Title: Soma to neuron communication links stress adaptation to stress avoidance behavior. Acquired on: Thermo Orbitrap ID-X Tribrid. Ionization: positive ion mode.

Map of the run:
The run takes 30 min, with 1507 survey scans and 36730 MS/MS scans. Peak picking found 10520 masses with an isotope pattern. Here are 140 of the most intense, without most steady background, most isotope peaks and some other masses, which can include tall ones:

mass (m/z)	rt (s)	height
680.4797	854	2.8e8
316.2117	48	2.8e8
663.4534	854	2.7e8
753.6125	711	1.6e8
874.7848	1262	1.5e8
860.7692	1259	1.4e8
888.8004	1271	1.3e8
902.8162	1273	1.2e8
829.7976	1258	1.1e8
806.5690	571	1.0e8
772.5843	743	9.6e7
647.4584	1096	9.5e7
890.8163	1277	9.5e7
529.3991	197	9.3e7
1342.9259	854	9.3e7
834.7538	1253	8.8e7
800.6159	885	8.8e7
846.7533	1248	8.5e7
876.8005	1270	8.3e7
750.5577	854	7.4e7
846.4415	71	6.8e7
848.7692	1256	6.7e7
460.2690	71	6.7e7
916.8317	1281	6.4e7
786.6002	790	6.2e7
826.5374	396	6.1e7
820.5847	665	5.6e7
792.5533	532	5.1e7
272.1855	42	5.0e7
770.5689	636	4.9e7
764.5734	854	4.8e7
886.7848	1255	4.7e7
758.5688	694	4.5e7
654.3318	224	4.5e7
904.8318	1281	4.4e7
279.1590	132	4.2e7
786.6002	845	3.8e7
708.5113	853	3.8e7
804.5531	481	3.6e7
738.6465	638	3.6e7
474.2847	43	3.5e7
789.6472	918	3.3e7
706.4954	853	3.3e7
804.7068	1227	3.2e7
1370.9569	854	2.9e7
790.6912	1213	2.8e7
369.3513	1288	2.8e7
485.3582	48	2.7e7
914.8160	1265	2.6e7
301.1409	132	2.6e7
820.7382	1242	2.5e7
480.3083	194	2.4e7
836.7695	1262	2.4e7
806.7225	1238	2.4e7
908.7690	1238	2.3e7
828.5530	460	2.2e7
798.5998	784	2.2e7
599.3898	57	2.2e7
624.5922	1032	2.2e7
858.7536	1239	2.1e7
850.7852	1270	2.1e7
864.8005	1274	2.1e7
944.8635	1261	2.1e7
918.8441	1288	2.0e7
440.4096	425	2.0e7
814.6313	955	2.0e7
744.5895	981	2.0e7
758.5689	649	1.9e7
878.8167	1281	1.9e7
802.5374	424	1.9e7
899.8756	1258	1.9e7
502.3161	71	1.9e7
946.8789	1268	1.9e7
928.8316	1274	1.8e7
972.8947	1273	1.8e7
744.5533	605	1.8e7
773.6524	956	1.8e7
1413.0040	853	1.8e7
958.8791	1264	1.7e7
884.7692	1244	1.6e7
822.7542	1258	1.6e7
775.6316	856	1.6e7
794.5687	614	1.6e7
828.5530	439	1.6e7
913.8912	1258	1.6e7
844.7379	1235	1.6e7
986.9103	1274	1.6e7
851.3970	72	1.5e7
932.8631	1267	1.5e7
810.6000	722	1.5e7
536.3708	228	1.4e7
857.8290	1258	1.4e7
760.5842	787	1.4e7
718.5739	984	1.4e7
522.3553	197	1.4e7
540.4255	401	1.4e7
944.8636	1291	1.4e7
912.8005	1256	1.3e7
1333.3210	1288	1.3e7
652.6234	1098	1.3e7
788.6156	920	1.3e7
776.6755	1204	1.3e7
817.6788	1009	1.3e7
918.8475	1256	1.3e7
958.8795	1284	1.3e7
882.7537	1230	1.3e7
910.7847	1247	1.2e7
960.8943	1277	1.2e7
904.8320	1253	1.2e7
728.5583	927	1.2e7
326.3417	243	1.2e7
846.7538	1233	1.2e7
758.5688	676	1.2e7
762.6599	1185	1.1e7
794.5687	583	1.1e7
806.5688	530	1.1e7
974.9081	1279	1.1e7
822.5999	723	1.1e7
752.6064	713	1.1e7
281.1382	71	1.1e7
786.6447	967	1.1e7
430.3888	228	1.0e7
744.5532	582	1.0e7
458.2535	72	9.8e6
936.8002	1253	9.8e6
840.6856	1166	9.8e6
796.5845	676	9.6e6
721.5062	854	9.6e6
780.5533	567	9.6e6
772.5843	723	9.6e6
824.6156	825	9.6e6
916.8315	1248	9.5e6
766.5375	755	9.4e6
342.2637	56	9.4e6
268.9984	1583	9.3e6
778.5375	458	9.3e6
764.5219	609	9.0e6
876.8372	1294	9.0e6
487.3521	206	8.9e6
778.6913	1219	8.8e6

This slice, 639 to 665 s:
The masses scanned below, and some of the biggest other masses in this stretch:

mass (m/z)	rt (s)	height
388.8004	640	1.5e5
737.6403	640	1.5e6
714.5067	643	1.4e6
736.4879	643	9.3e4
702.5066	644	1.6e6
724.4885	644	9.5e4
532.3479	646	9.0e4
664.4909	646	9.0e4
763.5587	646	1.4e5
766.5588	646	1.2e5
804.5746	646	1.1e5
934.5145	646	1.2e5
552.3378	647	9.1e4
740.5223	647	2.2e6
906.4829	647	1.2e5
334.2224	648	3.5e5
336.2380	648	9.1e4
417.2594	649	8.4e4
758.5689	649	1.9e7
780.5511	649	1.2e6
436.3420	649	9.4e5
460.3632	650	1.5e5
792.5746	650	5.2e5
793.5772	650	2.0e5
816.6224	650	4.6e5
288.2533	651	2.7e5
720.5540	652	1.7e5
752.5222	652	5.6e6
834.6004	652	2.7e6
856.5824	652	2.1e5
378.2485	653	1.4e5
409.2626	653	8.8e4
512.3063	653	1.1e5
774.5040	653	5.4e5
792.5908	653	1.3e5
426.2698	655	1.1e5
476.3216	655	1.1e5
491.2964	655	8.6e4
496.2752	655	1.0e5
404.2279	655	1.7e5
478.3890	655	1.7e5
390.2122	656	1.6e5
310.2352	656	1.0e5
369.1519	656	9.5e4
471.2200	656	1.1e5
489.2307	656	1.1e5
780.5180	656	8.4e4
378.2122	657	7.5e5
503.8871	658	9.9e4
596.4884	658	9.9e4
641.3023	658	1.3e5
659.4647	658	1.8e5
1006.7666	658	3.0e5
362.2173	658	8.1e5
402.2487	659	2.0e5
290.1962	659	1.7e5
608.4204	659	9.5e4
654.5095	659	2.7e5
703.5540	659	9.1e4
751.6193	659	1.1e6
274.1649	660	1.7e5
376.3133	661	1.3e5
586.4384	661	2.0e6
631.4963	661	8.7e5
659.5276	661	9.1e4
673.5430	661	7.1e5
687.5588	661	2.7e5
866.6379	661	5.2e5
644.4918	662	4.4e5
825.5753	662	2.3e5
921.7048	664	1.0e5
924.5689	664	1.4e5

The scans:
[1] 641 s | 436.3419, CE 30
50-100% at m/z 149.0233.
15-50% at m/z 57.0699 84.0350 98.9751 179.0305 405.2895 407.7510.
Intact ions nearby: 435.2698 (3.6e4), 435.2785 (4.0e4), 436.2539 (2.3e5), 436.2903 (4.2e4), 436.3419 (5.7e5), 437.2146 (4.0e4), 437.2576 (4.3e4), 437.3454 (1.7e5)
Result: Composition C26H46NO4+; not identified further.
Fragment ions: m/z 57.0699 C4H9+; m/z 149.0233 C8H5O3+

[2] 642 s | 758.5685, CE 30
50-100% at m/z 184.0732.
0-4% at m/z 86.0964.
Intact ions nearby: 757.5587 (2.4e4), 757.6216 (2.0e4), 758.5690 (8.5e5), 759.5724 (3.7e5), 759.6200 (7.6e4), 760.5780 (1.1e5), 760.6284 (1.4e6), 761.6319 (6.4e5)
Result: Lipid PC 34:2 (C42H80NO8P, [M+H]+); chains and positions are not fixed.
Fragment ions: m/z 184.0732 C5H15NO4P+

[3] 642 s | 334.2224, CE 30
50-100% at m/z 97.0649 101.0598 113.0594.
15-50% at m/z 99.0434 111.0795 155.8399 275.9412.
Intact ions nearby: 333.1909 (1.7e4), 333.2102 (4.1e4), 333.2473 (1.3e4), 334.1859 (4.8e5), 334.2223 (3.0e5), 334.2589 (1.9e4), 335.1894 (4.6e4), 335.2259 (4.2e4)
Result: Composition C16H32NO6+; not identified further.
Fragment ions: m/z 97.0649 C6H9O+; m/z 99.0434 C5H7O2+; m/z 101.0598 C5H9O2+; m/z 111.0795 C7H11O+; m/z 113.0594 C6H9O2+

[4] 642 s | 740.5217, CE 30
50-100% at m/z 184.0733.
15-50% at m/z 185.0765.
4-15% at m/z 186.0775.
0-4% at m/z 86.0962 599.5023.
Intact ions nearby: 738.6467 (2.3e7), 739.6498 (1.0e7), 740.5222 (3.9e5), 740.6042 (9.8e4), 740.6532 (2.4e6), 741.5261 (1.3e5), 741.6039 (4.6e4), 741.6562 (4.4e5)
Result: Likely formula C41H74NO8P ([M+H]+, ion C41H75NO8P+). Class: Glycerophospholipids.
Fragment ions: m/z 184.0733 C5H15NO4P+

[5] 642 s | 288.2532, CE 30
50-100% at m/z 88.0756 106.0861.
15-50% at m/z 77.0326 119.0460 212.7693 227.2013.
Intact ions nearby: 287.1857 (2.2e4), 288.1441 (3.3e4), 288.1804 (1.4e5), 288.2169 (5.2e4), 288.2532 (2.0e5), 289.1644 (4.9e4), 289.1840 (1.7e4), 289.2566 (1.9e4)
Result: [M+H]+ of C16H33NO3: Lauryl diethanolamide, CCCCCCCCCCCC(=O)N(CCO)CCO, or an isomer much like it. Class: Fatty Acyls.
Candidates for C16H33NO3 [M+H]+, with the chance of each: Lauryl diethanolamide, CCCCCCCCCCCC(=O)N(CCO)CCO (0.16); other (0.84)
Fragment ions: m/z 88.0756 C4H10NO+; m/z 106.0861 C4H12NO2+

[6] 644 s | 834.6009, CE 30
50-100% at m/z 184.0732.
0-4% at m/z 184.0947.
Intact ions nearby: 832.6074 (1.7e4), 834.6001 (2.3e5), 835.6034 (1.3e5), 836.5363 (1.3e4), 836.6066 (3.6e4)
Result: phosphatidylcholine; PC 40:6; C48H84NO8P; [M+H]+. Sum composition; the individual chains are not resolved.
Fragment ions: m/z 184.0732 C5H15NO4P+

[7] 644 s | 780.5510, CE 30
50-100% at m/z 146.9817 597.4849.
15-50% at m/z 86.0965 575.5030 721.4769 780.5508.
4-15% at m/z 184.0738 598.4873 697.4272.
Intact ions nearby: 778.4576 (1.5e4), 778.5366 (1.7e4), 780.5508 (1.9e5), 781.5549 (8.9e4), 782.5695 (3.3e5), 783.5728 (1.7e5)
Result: Likely formula C42H80NO8P ([M+Na]+, ion C42H80NNaO8P+). Class: Glycerophospholipids.
Fragment ions: m/z 86.0965 C5H12N+; m/z 146.9817 C2H5NaO4P+; m/z 575.5030 C37H67O4+; m/z 721.4769 C39H71NaO8P+ loss of C3H9N; m/z 780.5508 C42H80NNaO8P+ precursor

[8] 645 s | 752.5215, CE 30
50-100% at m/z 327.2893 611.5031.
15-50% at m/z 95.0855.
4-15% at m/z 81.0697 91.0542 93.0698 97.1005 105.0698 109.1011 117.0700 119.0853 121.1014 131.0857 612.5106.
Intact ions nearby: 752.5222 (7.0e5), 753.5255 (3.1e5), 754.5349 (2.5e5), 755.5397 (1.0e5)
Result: [M+H]+ of PE 37:5, C42H74NO8P (rule-based lipid annotation).
Fragment ions: m/z 81.0697 C6H9+; m/z 91.0542 C7H7+; m/z 93.0698 C7H9+; m/z 95.0855 C7H11+; m/z 97.1005 C7H13+; m/z 105.0698 C8H9+; m/z 109.1011 C8H13+; m/z 117.0700 C9H9+; m/z 119.0853 C9H11+; m/z 121.1014 C9H13+; m/z 131.0857 C10H11+; m/z 327.2893 C20H39O3+; m/z 611.5031 C40H67O4+; m/z 612.5106 C36H71NO4P+

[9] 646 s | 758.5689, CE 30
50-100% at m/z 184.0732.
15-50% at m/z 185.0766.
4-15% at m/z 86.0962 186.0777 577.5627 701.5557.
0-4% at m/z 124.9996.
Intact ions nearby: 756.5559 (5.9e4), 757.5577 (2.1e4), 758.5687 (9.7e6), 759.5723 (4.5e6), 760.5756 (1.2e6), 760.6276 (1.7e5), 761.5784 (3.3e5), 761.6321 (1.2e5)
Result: PC 34:2, C42H80NO8P, [M+H]+; phosphatidylcholine by its class-specific fragments.
Fragment ions: m/z 86.0962 C5H12N+; m/z 184.0732 C5H15NO4P+

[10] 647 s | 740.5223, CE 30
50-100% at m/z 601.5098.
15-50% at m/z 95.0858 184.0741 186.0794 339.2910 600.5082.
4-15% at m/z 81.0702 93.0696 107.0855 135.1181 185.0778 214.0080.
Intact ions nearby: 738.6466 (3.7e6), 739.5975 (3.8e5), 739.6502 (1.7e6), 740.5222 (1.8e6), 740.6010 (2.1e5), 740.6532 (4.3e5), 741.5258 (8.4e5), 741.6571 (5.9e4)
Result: Likely formula C41H74NO8P ([M+H]+, ion C41H75NO8P+). Class: Glycerophospholipids.
Fragment ions: m/z 81.0702 C6H9+; m/z 93.0696 C7H9+; m/z 95.0858 C7H11+; m/z 107.0855 C8H11+; m/z 339.2910 C24H37N+•

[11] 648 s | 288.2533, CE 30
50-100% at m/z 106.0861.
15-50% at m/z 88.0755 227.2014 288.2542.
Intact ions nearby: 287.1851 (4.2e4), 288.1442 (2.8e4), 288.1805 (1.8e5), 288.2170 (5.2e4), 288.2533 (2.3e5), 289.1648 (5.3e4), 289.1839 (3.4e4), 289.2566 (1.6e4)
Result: [M+H]+ of C16H33NO3: Lauryl diethanolamide, CCCCCCCCCCCC(=O)N(CCO)CCO, or an isomer much like it. Class: Fatty Acyls.
Candidates for C16H33NO3 [M+H]+, with the chance of each: Lauryl diethanolamide, CCCCCCCCCCCC(=O)N(CCO)CCO (0.16); other (0.84)
Fragment ions: m/z 88.0755 C4H10NO+; m/z 106.0861 C4H12NO2+; m/z 288.2542 C16H34NO3+ precursor

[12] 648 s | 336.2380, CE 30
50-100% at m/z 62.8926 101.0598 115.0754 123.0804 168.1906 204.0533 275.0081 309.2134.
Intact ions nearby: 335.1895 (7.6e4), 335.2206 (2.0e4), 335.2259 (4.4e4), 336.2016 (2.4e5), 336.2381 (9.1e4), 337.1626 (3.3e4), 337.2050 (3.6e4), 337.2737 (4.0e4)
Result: Ion formula probably C16H34NO6+. Another ion of the same compound would help confirm this. The spectrum may be mixed.
Fragment ions: m/z 101.0598 C5H9O2+; m/z 115.0754 C6H11O2+; m/z 123.0804 C8H11O+

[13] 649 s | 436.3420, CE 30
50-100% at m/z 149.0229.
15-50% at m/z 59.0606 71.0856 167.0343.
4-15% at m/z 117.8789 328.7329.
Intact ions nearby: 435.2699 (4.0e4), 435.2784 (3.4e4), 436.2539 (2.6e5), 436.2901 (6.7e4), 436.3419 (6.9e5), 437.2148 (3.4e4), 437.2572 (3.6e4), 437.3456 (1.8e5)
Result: Likely formula C26H42O4 ([M+NH4]+, ion C26H46NO4+). Class: Benzene and substituted derivatives.
Fragment ions: m/z 71.0856 C5H11+; m/z 149.0229 C8H5O3+; m/z 167.0343 C8H7O4+

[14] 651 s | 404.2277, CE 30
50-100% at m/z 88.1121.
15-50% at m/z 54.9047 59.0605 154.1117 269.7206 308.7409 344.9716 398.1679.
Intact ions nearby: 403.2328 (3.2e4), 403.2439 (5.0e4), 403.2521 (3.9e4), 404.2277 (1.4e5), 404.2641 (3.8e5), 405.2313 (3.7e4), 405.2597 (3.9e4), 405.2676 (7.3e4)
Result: Fragments with one fitting formula: 88.1121 C5H14N+, 59.0605 C2H7N2+. No confident formula. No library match. The spectrum may be mixed.

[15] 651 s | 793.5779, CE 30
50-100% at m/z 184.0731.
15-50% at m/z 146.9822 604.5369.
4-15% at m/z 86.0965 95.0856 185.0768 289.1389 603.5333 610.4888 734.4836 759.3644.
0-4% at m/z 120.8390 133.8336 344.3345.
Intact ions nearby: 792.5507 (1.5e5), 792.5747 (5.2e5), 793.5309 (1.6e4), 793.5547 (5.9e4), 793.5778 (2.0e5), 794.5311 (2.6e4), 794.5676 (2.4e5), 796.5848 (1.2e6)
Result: Fragments with one fitting formula: 95.0856 C7H11+, 86.0965 C5H12N+. No confident formula. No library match.

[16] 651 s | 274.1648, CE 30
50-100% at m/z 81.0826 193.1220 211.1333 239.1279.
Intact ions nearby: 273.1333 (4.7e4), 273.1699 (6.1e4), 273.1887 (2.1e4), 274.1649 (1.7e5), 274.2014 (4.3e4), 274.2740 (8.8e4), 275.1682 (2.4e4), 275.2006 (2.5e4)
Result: Composition C13H24NO5+; not identified further.
Candidates for C13H20O5 [M+NH4]+, with the chance of each: Hexylaconitic acid A, CCCCCCC(C(=O)O)=C(CC(=O)O)C(C)=O (0.09); CC12CCCC(OC=O)C1(O)CC(C(=O)O)CC2 (0.04); other (0.87)
Fragment ions: m/z 193.1220 C12H17O2+; m/z 211.1333 C12H19O3+ loss of CH5NO2; m/z 239.1279 C13H19O4+ loss of H2O + NH3

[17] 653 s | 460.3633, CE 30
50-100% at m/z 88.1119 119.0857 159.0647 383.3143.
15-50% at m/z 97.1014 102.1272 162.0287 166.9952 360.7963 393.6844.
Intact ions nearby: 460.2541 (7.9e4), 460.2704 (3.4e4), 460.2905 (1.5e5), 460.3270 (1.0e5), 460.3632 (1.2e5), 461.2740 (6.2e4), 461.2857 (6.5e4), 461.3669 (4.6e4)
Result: Composition C25H50NO6+; not identified further.
Fragment ions: m/z 97.1014 C7H13+; m/z 119.0857 C9H11+; m/z 159.0647 C7H11O4+; m/z 383.3143 C23H43O4+ loss of C2H7NO2

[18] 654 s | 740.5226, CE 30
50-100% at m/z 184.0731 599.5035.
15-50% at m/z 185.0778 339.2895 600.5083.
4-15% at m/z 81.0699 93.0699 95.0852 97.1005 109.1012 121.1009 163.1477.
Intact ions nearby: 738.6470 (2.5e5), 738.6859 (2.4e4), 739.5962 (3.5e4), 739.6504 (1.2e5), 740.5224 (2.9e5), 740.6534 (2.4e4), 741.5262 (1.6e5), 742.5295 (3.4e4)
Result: Composition C41H75NO8P+; not identified further. Class: Glycerophospholipids.
Fragment ions: m/z 81.0699 C6H9+; m/z 93.0699 C7H9+; m/z 95.0852 C7H11+; m/z 97.1005 C7H13+; m/z 109.1012 C8H13+; m/z 121.1009 C9H13+; m/z 163.1477 C12H19+; m/z 184.0731 C5H15NO4P+; m/z 339.2895 C21H39O3+; m/z 599.5035 C39H67O4+

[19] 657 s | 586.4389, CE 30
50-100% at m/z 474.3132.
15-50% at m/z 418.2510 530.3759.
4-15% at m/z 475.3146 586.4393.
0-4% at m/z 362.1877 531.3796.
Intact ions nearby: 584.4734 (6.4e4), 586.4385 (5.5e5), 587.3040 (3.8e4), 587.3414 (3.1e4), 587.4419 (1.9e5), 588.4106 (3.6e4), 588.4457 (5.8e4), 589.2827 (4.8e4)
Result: Likely formula C36H60NO3P ([M+H]+, ion C36H61NO3P+). Class: Benzene and substituted derivatives.
Candidates for C36H60NO3P [M+H]+, with the chance of each: CCCCN(CCCC)P(=O)(Oc1ccc(C(C)(C)C)cc1C(C)(C)C)Oc1ccc(C(C)(C)C)cc1C(C)(C)C (in silico) (0.11); CC(C)(C)c1cc(C(C)(C)C)c(OP(N)(=O)Oc2c(C(C)(C)C)cc(C(C)(C)C)cc2C(C)(C)C)c(C(C)(C)C)c1 (in silico) (0.03); other (0.86)
Fragment ions: m/z 418.2510 C24H37NO3P+; m/z 474.3132 C28H45NO3P+; m/z 530.3759 C32H53NO3P+ loss of C4H8; m/z 586.4393 C36H61NO3P+ precursor

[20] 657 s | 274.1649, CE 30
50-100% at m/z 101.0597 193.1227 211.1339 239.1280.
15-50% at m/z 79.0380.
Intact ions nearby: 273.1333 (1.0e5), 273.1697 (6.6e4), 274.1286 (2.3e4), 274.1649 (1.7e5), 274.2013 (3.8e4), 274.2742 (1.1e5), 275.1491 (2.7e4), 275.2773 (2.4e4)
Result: Likely formula C13H20O5 ([M+NH4]+, ion C13H24NO5+). This scan alone may not settle the call. The spectrum may be mixed.
Fragment ions: m/z 79.0380 C2H7O3+; m/z 101.0597 C5H9O2+; m/z 193.1227 C12H17O2+; m/z 239.1280 C13H19O4+ loss of H2O + NH3

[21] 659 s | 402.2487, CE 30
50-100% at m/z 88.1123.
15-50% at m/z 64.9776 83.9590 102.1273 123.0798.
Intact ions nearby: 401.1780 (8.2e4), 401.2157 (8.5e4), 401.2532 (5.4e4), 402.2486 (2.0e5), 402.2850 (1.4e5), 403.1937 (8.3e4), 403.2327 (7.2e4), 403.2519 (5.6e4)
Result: Ion formula probably C20H36NO7+. This scan alone may not settle the call. The spectrum may be mixed.
Fragment ions: m/z 88.1123 C5H14N+; m/z 102.1273 C6H16N+; m/z 123.0798 C8H11O+

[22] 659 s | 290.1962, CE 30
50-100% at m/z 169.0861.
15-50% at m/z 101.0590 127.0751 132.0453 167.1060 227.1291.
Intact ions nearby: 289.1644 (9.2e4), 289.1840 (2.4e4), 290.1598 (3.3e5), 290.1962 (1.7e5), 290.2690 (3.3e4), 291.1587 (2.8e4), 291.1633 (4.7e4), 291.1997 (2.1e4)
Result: Ion formula probably C14H28NO5+. This scan alone may not settle the call. Some main peaks are unassigned, so the spectrum may be mixed. The spectrum may be mixed.

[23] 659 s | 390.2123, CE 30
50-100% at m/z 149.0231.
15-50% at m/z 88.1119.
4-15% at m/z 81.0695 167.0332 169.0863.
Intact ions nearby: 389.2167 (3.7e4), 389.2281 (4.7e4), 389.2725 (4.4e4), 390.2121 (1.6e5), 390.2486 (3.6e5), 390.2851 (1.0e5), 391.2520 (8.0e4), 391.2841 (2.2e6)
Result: Ion formula probably C18H32NO8+. This scan alone may not settle the call. The spectrum may be mixed.
Fragment ions: m/z 81.0695 C6H9+; m/z 88.1119 C5H14N+; m/z 149.0231 C8H5O3+; m/z 167.0332 C8H7O4+; m/z 169.0863 C9H13O3+

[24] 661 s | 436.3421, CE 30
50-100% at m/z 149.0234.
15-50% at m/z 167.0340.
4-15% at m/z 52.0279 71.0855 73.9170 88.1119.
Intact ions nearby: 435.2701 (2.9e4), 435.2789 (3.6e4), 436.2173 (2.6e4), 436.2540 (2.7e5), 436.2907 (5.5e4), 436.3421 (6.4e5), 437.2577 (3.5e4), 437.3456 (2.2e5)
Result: Likely formula C26H42O4 ([M+NH4]+, ion C26H46NO4+). Class: Benzene and substituted derivatives.
Candidates for C26H42O4 [M+NH4]+, with the chance of each: Dinonyl phthalate, CCCCCCCCCOC(=O)c1ccccc1C(=O)OCCCCCCCCC (0.11); Octyl decyl phthalate, CCCCCCCCCCOC(=O)c1ccccc1C(=O)OCCCCCCCC (0.05); 1-O-heptyl 2-O-undecyl benzene-1,2-dicarboxylate, CCCCCCCCCCCOC(=O)c1ccccc1C(=O)OCCCCCCC (0.04); bis(2-ethylheptyl) benzene-1,2-dicarboxylate, CCCCCC(CC)COC(=O)c1ccccc1C(=O)OCC(CC)CCCCC (0.03); other (0.77)
Fragment ions: m/z 71.0855 C5H11+; m/z 149.0234 C8H5O3+; m/z 167.0340 C8H7O4+

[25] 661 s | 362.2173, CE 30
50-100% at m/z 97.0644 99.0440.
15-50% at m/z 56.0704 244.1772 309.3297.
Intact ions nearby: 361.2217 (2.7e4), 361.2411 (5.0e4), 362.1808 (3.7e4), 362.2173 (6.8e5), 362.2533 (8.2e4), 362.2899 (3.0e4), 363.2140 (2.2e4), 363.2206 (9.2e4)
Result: Composition C17H32NO7+; not identified further. This scan alone may not settle the call.
Candidates for C17H28O7 [M+NH4]+, with the chance of each: [6-oxo-6-(2-prop-2-enoyloxyethoxy)hexyl] 6-hydroxyhexanoate, C=CC(=O)OCCOC(=O)CCCCCOC(=O)CCCCCO (0.21); other (0.79)
Fragment ions: m/z 97.0644 C6H9O+; m/z 99.0440 C5H7O2+

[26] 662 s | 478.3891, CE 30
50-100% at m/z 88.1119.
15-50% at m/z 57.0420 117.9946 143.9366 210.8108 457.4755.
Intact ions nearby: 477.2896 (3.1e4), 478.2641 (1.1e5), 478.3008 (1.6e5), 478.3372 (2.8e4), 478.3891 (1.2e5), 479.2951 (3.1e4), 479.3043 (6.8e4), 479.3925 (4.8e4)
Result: Ion formula probably C29H52NO4+. Class: Steroids and steroid derivatives. This scan alone may not settle the call. The spectrum may be mixed.
Fragment ions: m/z 88.1119 C5H14N+

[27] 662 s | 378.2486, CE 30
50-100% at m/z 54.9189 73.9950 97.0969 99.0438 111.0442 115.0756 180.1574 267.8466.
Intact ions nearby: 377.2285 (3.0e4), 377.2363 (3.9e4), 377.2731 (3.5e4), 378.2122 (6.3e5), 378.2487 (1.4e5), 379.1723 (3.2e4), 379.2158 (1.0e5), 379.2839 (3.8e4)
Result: Ion formula probably C18H36NO7+. This scan alone may not settle the call. Some main peaks are unassigned, so the spectrum may be mixed. The spectrum may be mixed.

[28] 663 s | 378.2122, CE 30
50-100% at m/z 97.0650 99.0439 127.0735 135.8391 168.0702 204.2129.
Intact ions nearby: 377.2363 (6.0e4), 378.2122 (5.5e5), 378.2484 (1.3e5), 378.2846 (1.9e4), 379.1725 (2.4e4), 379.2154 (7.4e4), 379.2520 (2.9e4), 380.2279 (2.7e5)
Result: Ion formula probably C17H32NO8+. This scan alone may not settle the call.

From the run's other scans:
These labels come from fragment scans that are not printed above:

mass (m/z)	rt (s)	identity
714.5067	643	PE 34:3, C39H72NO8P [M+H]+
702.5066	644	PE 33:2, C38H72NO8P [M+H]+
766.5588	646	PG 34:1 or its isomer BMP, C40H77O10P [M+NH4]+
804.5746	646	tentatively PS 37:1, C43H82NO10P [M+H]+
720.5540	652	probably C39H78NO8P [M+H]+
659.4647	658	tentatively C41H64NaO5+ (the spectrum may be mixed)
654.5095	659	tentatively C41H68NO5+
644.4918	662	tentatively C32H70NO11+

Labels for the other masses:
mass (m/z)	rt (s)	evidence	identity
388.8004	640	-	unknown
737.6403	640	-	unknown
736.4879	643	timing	probably [M+Na]+ of the molecule that gives 714.5067 (PE 34:3)
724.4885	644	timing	probably [M+Na]+ of the molecule that gives 702.5066 (PE 33:2)
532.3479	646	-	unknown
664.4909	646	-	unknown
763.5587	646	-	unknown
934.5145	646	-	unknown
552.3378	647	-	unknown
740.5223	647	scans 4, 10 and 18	probably C41H74NO8P [M+H]+
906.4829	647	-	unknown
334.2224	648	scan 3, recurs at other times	C16H32NO6+ (perhaps background, or a peak's tail)
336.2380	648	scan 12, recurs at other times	tentatively C16H34NO6+ (the spectrum may be mixed) (perhaps background, or a peak's tail)
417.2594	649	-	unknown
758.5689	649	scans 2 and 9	PC 34:2, C42H80NO8P [M+H]+
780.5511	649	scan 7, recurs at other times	probably C42H80NO8P [M+Na]+ (perhaps background, or a peak's tail)
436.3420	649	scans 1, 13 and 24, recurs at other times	probably C26H42O4 [M+NH4]+ (perhaps background, or a peak's tail)
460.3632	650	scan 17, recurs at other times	C25H50NO6+ (perhaps background, or a peak's tail)
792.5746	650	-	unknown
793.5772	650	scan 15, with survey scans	probably an isotope peak of 792.5746
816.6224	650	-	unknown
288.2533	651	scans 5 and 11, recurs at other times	Lauryl diethanolamide or an isomer, C16H33NO3 [M+H]+, usually a lab contaminant (perhaps background, or a peak's tail)
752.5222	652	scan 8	PE 37:5, C42H74NO8P [M+H]+
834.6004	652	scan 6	PC 40:6, C48H84NO8P [M+H]+
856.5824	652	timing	probably [M+Na]+ of the molecule that gives 834.6004 (PC 40:6)
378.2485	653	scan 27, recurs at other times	tentatively C18H36NO7+ (the spectrum may be mixed) (perhaps background, or a peak's tail)
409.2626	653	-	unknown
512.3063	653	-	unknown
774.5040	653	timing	probably [M+Na]+ of the molecule that gives 752.5222 (PE 37:5)
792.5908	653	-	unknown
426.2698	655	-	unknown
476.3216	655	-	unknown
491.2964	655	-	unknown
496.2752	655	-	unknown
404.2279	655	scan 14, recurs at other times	unknown (perhaps background, or a peak's tail)
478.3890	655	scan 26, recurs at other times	tentatively C29H52NO4+ (the spectrum may be mixed) (perhaps background, or a peak's tail)
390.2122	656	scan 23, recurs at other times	tentatively C18H32NO8+ (the spectrum may be mixed) (perhaps background, or a peak's tail)
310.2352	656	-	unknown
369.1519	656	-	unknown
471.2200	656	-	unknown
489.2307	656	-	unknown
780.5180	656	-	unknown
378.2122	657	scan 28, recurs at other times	tentatively C17H32NO8+ (perhaps background, or a peak's tail)
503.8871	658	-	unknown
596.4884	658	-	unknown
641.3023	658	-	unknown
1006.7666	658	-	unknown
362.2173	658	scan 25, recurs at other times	probably C17H32NO7+ (perhaps background, or a peak's tail)
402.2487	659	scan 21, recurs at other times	tentatively C20H36NO7+ (the spectrum may be mixed) (perhaps background, or a peak's tail)
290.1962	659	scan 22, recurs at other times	tentatively C14H28NO5+ (the spectrum may be mixed) (perhaps background, or a peak's tail)
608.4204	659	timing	probably [M+Na]+ of the molecule that gives 586.4384 (C36H60NO3P)
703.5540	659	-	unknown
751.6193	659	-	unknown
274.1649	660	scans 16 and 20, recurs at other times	probably C13H20O5 [M+NH4]+ (the spectrum may be mixed) (perhaps background, or a peak's tail)
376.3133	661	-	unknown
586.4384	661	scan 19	probably C36H60NO3P [M+H]+
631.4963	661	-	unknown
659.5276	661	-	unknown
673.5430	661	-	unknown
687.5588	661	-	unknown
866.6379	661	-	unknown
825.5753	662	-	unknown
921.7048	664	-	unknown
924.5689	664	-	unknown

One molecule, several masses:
- At 643 s, 2 masses probably come from one molecule, PE 34:3 (C39H72NO8P): 714.5067 [M+H]+ and 736.4879 [M+Na]+.
- At 644 s, 2 masses probably come from one molecule, PE 33:2 (C38H72NO8P): 702.5066 [M+H]+ and 724.4885 [M+Na]+.
- At 652 s, 2 masses probably come from one molecule, PE 37:5 (C42H74NO8P): 752.5222 [M+H]+ and 774.5040 [M+Na]+.
- At 652 s, 2 masses probably come from one molecule, PC 40:6 (C48H84NO8P): 834.6004 [M+H]+ and 856.5824 [M+Na]+.
- At 661 s, 2 masses probably come from one molecule, C36H60NO3P: 586.4384 [M+H]+ and 608.4204 [M+Na]+.